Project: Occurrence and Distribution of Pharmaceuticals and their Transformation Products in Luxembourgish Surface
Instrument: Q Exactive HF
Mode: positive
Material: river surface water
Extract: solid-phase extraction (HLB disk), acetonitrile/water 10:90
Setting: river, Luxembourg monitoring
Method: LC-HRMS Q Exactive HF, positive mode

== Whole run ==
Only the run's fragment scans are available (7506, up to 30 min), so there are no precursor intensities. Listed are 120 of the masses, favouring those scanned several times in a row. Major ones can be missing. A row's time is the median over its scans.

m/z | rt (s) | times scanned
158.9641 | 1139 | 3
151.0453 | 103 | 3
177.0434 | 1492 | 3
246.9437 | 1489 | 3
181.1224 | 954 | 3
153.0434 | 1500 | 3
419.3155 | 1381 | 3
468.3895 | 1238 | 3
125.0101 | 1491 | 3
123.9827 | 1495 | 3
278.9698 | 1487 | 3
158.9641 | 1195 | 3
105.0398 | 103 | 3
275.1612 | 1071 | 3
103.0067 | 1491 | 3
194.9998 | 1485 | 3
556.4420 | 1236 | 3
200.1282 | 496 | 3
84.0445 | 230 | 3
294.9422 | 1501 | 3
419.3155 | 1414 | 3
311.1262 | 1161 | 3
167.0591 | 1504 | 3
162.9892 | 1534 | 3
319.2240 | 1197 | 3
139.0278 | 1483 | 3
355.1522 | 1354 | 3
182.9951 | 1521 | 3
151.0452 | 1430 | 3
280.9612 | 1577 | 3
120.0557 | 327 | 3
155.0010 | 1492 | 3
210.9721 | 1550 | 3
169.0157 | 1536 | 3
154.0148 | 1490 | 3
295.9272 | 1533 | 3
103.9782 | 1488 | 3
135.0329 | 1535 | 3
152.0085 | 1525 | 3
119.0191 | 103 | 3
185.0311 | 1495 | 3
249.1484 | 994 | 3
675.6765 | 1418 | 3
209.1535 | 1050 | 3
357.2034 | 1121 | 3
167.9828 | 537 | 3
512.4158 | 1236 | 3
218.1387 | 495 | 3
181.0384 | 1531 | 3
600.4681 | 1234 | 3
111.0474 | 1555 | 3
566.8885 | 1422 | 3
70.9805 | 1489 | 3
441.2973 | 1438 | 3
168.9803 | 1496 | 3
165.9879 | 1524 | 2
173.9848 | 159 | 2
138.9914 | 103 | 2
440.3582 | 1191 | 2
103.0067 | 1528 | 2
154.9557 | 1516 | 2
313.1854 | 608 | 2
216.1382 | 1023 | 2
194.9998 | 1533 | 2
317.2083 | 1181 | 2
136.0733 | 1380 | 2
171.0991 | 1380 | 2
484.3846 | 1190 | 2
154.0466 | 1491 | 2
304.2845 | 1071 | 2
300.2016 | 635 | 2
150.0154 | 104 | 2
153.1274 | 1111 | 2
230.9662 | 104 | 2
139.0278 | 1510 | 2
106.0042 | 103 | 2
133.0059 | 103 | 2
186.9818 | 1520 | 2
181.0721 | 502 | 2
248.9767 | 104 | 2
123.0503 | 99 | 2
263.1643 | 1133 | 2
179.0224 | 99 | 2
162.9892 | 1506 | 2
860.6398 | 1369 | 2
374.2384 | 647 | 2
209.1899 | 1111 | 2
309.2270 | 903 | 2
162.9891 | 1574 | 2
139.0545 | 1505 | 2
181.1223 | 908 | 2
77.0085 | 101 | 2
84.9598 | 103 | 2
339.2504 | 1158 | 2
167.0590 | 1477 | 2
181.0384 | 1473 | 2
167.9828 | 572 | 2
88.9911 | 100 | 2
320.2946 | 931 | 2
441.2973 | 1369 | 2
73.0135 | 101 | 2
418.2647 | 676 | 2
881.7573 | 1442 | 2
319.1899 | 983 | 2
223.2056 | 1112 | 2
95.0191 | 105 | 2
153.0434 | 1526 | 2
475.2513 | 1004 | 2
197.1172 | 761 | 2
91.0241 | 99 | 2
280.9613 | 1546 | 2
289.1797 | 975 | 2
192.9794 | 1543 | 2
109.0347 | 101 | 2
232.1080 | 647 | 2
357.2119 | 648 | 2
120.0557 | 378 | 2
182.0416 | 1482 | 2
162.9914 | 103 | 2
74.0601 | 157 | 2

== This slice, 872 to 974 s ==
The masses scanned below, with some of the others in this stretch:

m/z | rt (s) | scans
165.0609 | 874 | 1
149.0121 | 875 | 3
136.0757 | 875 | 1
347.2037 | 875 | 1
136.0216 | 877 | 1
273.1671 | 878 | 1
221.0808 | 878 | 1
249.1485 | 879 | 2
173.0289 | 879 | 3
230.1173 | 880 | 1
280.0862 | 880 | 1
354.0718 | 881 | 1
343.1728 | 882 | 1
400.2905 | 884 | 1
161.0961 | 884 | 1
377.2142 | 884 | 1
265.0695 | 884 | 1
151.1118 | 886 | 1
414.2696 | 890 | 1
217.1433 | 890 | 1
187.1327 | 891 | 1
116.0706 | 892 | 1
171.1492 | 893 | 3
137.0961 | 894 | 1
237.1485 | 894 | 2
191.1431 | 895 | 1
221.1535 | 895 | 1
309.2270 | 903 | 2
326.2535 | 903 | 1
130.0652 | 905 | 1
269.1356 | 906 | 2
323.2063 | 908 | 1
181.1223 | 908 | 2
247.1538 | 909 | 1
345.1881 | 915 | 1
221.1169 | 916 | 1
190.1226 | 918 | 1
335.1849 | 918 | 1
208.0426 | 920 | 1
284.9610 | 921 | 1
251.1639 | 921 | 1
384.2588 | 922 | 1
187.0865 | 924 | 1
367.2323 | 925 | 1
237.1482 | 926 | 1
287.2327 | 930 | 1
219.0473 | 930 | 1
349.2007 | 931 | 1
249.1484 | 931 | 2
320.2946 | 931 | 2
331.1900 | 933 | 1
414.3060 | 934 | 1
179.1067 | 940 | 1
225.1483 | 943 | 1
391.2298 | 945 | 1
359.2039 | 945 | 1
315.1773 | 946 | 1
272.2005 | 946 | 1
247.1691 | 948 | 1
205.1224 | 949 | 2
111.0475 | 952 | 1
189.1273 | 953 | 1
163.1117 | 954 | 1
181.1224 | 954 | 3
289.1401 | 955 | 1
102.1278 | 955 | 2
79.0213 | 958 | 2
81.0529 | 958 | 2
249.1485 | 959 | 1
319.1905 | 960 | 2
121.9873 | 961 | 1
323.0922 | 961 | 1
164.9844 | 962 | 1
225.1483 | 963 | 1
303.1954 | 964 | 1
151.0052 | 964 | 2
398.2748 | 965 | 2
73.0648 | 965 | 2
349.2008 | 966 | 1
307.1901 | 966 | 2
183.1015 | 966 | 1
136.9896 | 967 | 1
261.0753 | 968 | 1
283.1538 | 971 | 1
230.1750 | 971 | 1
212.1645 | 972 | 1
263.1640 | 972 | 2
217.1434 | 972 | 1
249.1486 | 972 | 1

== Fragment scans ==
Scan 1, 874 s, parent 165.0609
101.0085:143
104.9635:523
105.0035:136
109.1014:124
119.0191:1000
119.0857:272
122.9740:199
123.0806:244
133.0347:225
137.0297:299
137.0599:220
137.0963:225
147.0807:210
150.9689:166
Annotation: Probably not a sample metabolite as such: magnesium adduct ion, MgC4H13O5+.

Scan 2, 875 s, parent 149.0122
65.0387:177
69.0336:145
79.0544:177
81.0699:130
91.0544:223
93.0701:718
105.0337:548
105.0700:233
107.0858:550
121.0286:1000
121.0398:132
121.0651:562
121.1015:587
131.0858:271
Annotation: Low-mass fragments fit 69.0336 C4H5O+. Formula: undetermined. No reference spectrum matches.

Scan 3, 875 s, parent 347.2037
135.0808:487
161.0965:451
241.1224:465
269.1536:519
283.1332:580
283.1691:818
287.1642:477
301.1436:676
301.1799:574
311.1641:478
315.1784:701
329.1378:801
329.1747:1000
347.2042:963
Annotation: Probably not a sample metabolite as such: calcium adduct ion, CaC15H35N2O2S+.

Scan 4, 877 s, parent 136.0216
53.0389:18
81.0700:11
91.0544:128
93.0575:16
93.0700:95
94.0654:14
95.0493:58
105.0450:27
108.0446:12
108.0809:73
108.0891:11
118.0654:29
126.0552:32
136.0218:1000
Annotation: Best ion formula, uncertain: C7H6NS+.

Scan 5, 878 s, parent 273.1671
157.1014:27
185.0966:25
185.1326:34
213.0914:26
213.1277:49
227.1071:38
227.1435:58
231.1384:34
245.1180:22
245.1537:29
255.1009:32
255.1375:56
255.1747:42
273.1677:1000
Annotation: Low-mass fragments fit 157.1014 C12H13+. Formula: undetermined. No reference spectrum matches.

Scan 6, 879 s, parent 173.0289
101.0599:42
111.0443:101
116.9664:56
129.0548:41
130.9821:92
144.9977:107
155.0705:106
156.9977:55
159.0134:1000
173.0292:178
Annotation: Precursor loses C2H4 to 144.9977. Low-mass fragments fit 111.0443 C6H7O2+. Formula: undetermined. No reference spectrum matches.

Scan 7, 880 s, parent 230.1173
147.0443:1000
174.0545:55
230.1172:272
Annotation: Ion formula C14H16NO2+; adduct and structure open.
Peak assignments: m/z 230.1172 C14H16NO2+ (precursor) | m/z 174.0545 C10H8NO2+ | m/z 147.0443 C9H7O2+

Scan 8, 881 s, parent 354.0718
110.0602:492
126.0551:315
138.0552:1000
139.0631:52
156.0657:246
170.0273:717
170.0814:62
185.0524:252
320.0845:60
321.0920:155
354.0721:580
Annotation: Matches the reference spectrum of 4'-O-Demethyl pantoprazole sulfide. Formula C15H13F2N3O3S, ion [M+H]+, structure C(F)(F)Oc1ccc2nc(SCc3[nH]ccc(=O)c3OC)[nH]c2c1. Regioisomers cannot be ruled out by MS2.
Peak assignments: m/z 354.0721 C15H14F2N3O3S+ (precursor) | m/z 321.0920 C15H13F2N3O3+• | m/z 320.0845 C15H12F2N3O3+ | m/z 185.0524 C8H7F2N2O+ (*c1nc2ccc(OC(F)F)cc2[nH]1) | m/z 170.0273 C7H8NO2S+ (*SCc1[nH]ccc(=O)c1OC) | m/z 138.0552 C7H8NO2+ (*Cc1[nH]ccc(=O)c1OC) | m/z 126.0551 C6H8NO2+ (*c1[nH]ccc(=O)c1OC) | m/z 110.0602 C6H8NO+

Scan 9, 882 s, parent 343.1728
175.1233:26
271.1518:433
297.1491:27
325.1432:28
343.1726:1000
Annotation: Best ion formula, uncertain: C15H28NaO7+. This ion alone may not settle the call.
Peak assignments: m/z 343.1726 C15H28NaO7+ (precursor) | m/z 271.1518 C12H24NaO5+

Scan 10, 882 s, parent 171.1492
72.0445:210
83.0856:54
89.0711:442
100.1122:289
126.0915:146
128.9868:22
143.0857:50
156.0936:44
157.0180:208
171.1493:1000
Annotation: Ion C9H19N2O+, likely [M+H]+ of C9H18N2O; structure open.
Peak assignments: m/z 171.1493 C9H19N2O+ (precursor) | m/z 126.0915 C7H12NO+ | m/z 100.1122 C6H14N+ | m/z 89.0711 C3H9N2O+ | m/z 83.0856 C6H11+ | m/z 72.0445 C3H6NO+
Structure candidates for C9H18N2O [M+H]+, most likely first: 3-Cyclohexyl-1,1-dimethylurea, CN(C)C(=O)NC1CCCCC1, p=0.05 | 1-Cyclohexyl-3-ethylurea, CCNC(=O)NC1CCCCC1, p=0.05 | none of these, p=0.90

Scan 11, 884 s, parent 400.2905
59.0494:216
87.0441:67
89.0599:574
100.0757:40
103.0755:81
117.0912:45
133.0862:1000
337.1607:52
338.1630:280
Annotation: Ion C18H42NO8+, likely [M+NH4]+ of C18H38O8; structure open.
Peak assignments: m/z 133.0862 C6H13O3+ | m/z 117.0912 C6H13O2+ | m/z 103.0755 C5H11O2+ | m/z 89.0599 C4H9O2+ | m/z 87.0441 C4H7O2+ | m/z 59.0494 C3H7O+
Structure candidates for C18H38O8 [M+NH4]+, most likely first: CC(CO)OCC(C)OCC(C)OCC(C)OCCOCCOCCO (in silico), p=0.06 | CCCCOCCOCCOCCOCCOCCOCCOCCO, p=0.04 | CC(O)COC(C)COC(C)COC(C)COCCOCCOCCO (in silico), p=0.03 | none of these, p=0.87

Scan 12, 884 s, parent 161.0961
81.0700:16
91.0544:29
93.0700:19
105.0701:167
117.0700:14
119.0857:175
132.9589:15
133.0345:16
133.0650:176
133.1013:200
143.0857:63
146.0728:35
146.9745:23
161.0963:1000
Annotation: Ion formula C11H13O+; adduct and structure open.
Peak assignments: m/z 161.0963 C11H13O+ (precursor) | m/z 146.0728 C10H10O+• | m/z 143.0857 C11H11+ | m/z 133.1013 C10H13+ | m/z 133.0650 C9H9O+ | m/z 119.0857 C9H11+ | m/z 117.0700 C9H9+ | m/z 105.0701 C8H9+ | m/z 93.0700 C7H9+ | m/z 91.0544 C7H7+ | m/z 81.0700 C6H9+

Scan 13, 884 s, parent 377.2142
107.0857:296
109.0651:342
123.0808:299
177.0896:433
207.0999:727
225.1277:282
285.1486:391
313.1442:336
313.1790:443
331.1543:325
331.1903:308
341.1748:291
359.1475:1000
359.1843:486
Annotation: Ion formula C14H29N6O6+; adduct and structure open. This scan alone may not settle the call.

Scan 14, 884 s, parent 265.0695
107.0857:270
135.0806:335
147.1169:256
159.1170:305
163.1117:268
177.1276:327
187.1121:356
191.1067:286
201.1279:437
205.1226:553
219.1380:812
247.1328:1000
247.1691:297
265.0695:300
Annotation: Ion formula C12H10N4NaO2+; adduct and structure open. This ion alone may not settle the call.

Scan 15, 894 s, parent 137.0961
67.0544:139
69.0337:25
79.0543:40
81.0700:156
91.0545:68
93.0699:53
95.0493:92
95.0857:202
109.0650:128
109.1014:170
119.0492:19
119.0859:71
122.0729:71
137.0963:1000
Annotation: Ion formula C9H13O+; adduct and structure open.
Peak assignments: m/z 137.0963 C9H13O+ (precursor) | m/z 122.0729 C8H10O+• | m/z 119.0859 C9H11+ | m/z 109.1014 C8H13+ | m/z 109.0650 C7H9O+ | m/z 95.0857 C7H11+ | m/z 95.0493 C6H7O+ | m/z 93.0699 C7H9+ | m/z 91.0545 C7H7+ | m/z 81.0700 C6H9+ | m/z 79.0543 C6H7+ | m/z 69.0337 C4H5O+ | m/z 67.0544 C5H7+

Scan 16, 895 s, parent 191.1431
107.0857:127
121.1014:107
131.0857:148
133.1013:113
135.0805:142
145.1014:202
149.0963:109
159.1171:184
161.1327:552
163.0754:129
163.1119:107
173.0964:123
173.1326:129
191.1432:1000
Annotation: Ion formula C13H19O+; adduct and structure open.
Peak assignments: m/z 191.1432 C13H19O+ (precursor) | m/z 173.1326 C13H17+ | m/z 163.1119 C11H15O+ | m/z 161.1327 C12H17+ | m/z 159.1171 C12H15+ | m/z 149.0963 C10H13O+ | m/z 145.1014 C11H13+ | m/z 135.0805 C9H11O+ | m/z 133.1013 C10H13+ | m/z 131.0857 C10H11+ | m/z 121.1014 C9H13+ | m/z 107.0857 C8H11+

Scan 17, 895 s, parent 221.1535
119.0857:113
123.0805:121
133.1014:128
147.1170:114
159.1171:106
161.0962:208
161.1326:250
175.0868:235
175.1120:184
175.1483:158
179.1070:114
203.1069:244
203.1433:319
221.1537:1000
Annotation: Ion formula C14H21O2+; adduct and structure open.
Peak assignments: m/z 221.1537 C14H21O2+ (precursor) | m/z 203.1433 C14H19O+ | m/z 179.1070 C11H15O2+ | m/z 175.1483 C13H19+ | m/z 175.1120 C12H15O+ | m/z 161.1326 C12H17+ | m/z 161.0962 C11H13O+ | m/z 159.1171 C12H15+ | m/z 147.1170 C11H15+ | m/z 133.1014 C10H13+ | m/z 123.0805 C8H11O+ | m/z 119.0857 C9H11+

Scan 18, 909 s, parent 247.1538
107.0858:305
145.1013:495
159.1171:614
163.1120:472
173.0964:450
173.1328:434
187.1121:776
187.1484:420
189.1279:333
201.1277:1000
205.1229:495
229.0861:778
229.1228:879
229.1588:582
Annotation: Best ion formula, uncertain: C12H23O5+. The call may need more than this one scan.

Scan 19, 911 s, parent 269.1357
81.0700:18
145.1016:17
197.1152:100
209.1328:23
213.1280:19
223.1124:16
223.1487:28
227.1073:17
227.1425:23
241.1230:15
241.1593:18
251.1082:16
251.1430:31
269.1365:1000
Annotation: Best ion formula, uncertain: C12H22NaO5+. The call may need more than this one scan.

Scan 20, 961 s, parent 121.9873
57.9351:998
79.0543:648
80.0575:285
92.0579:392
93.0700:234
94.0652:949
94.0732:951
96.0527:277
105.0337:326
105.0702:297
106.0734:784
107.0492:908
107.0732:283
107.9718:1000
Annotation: Formula: undetermined. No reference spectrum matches.

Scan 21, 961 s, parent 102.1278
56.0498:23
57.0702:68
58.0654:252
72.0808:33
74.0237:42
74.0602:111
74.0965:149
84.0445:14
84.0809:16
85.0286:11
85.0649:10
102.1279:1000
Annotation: [M+H]+ of C6H15N; best candidate, uncertain: Triethylamine, CCN(CC)CC. Class: Organonitrogen compounds.
Peak assignments: m/z 102.1279 C6H16N+ (precursor) | m/z 74.0965 C4H12N+ | m/z 72.0808 C4H10N+ | m/z 58.0654 C3H8N+ | m/z 57.0702 C4H9+
Structure candidates for C6H15N [M+H]+, most likely first: Triethylamine, CCN(CC)CC, p=0.55 | none of these, p=0.45

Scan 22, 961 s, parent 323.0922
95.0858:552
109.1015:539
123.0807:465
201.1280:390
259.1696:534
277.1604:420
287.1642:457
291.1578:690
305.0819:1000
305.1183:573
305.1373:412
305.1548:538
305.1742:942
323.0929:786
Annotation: [M+Na]+ of C17H17ClN2O; best candidate, uncertain: Etifoxine, CCNC1=Nc2ccc(Cl)cc2C(C)(c2ccccc2)O1.
Peak assignments: m/z 323.0929 C17H17ClN2NaO+ (precursor) | m/z 305.0819 C17H15ClN2Na+ | m/z 201.1280 C14H17O+ | m/z 123.0807 C8H11O+ | m/z 109.1015 C8H13+ | m/z 95.0858 C7H11+
Structure candidates for C17H17ClN2O [M+Na]+, most likely first: Etifoxine, CCNC1=Nc2ccc(Cl)cc2C(C)(c2ccccc2)O1, p=0.58 | none of these, p=0.42

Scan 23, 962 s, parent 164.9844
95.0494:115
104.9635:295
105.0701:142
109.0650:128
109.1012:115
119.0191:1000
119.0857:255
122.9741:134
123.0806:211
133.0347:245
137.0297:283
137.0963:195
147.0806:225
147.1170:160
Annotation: Probably not a sample metabolite as such: iron adduct ion, FeC3H9O4+. This scan alone may not settle the call.

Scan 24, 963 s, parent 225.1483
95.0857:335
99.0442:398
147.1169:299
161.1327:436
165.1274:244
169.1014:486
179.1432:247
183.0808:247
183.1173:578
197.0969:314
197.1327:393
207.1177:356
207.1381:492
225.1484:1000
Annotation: Ion C13H21O3+, likely [M+H]+ of C13H20O3; structure open.
Peak assignments: m/z 225.1484 C13H21O3+ (precursor) | m/z 207.1381 C13H19O2+ | m/z 179.1432 C12H19O+ | m/z 165.1274 C11H17O+ | m/z 161.1327 C12H17+ | m/z 147.1169 C11H15+ | m/z 99.0442 C5H7O2+ | m/z 95.0857 C7H11+

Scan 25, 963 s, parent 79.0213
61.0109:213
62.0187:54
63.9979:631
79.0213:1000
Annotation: [M+H]+ of C2H6OS: Dimethyl sulfoxide, C[S+](C)[O-].
Peak assignments: m/z 79.0213 C2H7OS+ (precursor) | m/z 61.0109 C2H5S+
Structure candidates for C2H6OS [M+H]+, most likely first: Dimethyl sulfoxide, C[S+](C)[O-], p=0.90 | none of these, p=0.10

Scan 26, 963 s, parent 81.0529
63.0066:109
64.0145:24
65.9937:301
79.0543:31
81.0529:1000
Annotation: Best ion formula, uncertain: C5H6N+. What was isolated is the M+1 isotope of that ion.

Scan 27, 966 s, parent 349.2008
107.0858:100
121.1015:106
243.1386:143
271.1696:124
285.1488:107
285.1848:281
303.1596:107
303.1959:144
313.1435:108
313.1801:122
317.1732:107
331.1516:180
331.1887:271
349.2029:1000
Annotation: Ion C20H29O5+, likely [M+H]+ of C20H28O5; structure open.
Peak assignments: m/z 349.2029 C20H29O5+ (precursor) | m/z 313.1801 C20H25O3+ | m/z 303.1959 C19H27O3+ | m/z 303.1596 C18H23O4+ | m/z 285.1848 C19H25O2+ | m/z 285.1488 C18H21O3+ | m/z 271.1696 C18H23O2+ | m/z 243.1386 C16H19O2+ | m/z 121.1015 C9H13+ | m/z 107.0858 C8H11+

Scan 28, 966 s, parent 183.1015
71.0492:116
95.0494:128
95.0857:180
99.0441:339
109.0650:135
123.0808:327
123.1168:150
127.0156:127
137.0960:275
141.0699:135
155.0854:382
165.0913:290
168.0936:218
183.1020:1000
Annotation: Ion C10H15O3+, likely [M+H]+ of C10H14O3; structure open.
Peak assignments: m/z 183.1020 C10H15O3+ (precursor) | m/z 165.0913 C10H13O2+ | m/z 137.0960 C9H13O+ | m/z 123.0808 C8H11O+ | m/z 109.0650 C7H9O+ | m/z 99.0441 C5H7O2+ | m/z 95.0857 C7H11+ | m/z 95.0494 C6H7O+ | m/z 71.0492 C4H7O+

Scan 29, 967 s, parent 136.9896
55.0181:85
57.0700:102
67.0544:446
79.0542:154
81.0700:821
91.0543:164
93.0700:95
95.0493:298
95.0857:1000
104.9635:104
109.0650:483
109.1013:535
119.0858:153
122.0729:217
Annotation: Probably not a sample metabolite as such: iron adduct ion, FeC2H9O3+. This scan alone may not settle the call.

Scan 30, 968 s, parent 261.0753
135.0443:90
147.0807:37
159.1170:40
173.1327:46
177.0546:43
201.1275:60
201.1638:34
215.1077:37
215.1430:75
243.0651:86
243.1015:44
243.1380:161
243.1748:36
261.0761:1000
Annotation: Precursor loses H2O to 243.0651. Formula: undetermined. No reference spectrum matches.

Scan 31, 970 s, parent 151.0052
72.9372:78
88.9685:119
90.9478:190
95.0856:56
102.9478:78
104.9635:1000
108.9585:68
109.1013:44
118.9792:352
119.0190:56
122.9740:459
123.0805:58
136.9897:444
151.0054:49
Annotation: Likely inorganic or metal-containing ion.

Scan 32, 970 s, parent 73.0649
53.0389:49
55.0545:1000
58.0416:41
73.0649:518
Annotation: Ion C4H9O+, likely [M+H]+ of C4H8O; structure open.
Peak assignments: m/z 73.0649 C4H9O+ (precursor) | m/z 55.0545 C4H7+
Structure candidates for C4H8O [M+H]+, most likely first: Butanone, CCC(C)=O, p=0.47 | 2-methylpropanal, CC(C)C=O, p=0.11 | none of these, p=0.42

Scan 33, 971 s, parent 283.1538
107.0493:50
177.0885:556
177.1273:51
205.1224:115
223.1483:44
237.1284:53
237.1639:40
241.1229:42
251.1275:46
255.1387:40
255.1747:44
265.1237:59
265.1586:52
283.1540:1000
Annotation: Ion formula C15H23O5+; adduct and structure open. This scan alone may not settle the call.

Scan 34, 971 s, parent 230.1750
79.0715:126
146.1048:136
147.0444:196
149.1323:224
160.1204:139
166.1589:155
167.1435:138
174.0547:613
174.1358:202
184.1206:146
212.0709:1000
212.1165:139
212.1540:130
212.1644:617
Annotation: Ion formula C12H24NO3+; adduct and structure open.

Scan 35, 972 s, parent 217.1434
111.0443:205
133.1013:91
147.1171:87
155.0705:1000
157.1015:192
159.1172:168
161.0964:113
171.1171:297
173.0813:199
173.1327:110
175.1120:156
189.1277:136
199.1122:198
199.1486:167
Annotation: Ion C11H21O4+, likely [M+H]+ of C11H20O4; structure open.

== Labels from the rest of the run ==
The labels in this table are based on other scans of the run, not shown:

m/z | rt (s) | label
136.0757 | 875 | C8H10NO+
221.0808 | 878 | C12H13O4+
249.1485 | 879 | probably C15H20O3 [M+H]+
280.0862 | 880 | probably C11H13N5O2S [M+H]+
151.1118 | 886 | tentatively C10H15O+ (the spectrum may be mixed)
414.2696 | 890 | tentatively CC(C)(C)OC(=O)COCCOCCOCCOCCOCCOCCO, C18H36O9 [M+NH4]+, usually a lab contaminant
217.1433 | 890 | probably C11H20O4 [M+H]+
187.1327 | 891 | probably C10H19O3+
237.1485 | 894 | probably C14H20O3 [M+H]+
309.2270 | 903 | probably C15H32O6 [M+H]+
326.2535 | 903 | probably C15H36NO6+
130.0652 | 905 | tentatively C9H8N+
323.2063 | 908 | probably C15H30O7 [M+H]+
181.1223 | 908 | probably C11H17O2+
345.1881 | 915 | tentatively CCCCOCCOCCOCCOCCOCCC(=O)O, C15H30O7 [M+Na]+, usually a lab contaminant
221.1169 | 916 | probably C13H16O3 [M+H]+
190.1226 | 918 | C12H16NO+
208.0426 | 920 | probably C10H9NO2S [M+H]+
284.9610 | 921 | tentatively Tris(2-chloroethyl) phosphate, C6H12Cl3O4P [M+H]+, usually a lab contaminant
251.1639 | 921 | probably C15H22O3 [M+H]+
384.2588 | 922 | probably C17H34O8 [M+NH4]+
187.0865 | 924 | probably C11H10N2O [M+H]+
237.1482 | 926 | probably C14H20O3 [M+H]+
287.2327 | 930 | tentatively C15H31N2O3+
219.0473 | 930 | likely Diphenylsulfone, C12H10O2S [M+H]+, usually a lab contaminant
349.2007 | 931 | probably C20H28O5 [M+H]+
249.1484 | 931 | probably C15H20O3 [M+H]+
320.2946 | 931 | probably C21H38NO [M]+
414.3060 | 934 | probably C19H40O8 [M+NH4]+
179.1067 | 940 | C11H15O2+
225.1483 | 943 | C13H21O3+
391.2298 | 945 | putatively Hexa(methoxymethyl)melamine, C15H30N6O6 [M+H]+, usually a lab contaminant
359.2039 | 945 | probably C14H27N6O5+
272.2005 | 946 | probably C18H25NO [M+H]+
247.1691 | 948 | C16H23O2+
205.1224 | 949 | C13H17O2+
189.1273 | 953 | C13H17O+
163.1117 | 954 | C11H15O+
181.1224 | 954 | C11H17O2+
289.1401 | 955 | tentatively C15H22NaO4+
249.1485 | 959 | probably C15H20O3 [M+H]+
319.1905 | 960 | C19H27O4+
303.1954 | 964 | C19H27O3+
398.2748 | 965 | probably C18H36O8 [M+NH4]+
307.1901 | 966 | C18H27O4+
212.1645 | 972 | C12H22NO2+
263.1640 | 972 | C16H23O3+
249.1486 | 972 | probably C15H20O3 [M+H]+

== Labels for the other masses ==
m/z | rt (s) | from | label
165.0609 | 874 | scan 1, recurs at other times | probably a magnesium adduct ion (perhaps background, or a peak's tail)
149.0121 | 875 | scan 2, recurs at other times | unassigned (perhaps background, or a peak's tail)
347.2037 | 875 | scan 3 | probably a calcium adduct ion
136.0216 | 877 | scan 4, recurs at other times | tentatively C7H6NS+ (perhaps background, or a peak's tail)
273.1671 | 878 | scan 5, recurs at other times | unassigned (perhaps background, or a peak's tail)
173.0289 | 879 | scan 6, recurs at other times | unassigned (perhaps background, or a peak's tail)
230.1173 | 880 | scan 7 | C14H16NO2+
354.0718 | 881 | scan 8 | putatively 4'-O-Demethyl pantoprazole sulfide, C15H13F2N3O3S [M+H]+
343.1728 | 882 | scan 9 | tentatively C15H28NaO7+
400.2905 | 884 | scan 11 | probably C18H38O8 [M+NH4]+
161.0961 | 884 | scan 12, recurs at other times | C11H13O+ (perhaps background, or a peak's tail)
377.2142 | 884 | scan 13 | probably C14H29N6O6+
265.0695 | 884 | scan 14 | probably C12H10N4NaO2+
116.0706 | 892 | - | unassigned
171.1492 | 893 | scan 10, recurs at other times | probably C9H18N2O [M+H]+ (perhaps background, or a peak's tail)
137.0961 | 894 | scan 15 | C9H13O+
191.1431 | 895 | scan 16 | C13H19O+
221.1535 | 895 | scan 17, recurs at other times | C14H21O2+ (perhaps background, or a peak's tail)
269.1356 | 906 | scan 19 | tentatively C12H22NaO5+
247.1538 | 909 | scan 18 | tentatively C12H23O5+
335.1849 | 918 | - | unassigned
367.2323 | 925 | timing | probably [M+H]+ of the molecule that gives 384.2588 (C17H34O8)
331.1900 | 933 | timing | probably [M+H-H2O]+ of the molecule that gives 349.2007 (C20H28O5)
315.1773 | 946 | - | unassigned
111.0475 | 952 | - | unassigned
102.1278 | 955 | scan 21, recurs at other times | tentatively Triethylamine, C6H15N [M+H]+, usually a lab contaminant (perhaps background, or a peak's tail)
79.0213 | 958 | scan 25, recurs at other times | Dimethyl sulfoxide, C2H6OS [M+H]+, usually a lab contaminant (perhaps background, or a peak's tail)
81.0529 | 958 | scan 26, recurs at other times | perhaps an isotope peak of C5H6N+ (perhaps background, or a peak's tail)
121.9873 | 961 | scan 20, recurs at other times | unassigned (perhaps background, or a peak's tail)
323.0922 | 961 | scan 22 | tentatively Etifoxine, C17H17ClN2O [M+Na]+
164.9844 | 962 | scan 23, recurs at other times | probably an iron adduct ion (perhaps background, or a peak's tail)
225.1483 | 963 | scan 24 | probably C13H20O3 [M+H]+
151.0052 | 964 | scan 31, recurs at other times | probably an inorganic or metal-containing ion (perhaps background, or a peak's tail)
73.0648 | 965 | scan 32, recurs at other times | probably C4H8O [M+H]+ (perhaps background, or a peak's tail)
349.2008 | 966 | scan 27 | probably C20H28O5 [M+H]+
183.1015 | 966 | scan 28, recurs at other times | probably C10H14O3 [M+H]+ (perhaps background, or a peak's tail)
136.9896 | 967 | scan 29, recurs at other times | probably an iron adduct ion (perhaps background, or a peak's tail)
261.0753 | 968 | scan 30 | unassigned
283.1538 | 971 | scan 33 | probably C15H23O5+
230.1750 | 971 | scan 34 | probably C12H24NO3+
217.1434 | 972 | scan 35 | probably C11H20O4 [M+H]+

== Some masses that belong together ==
- At 922 s, 2 masses probably come from one molecule, C17H34O8: 384.2588 [M+NH4]+ and 367.2323 [M+H]+.
- At 931 s, 2 masses probably come from one molecule, C20H28O5: 349.2007 [M+H]+ and 331.1900 [M+H-H2O]+.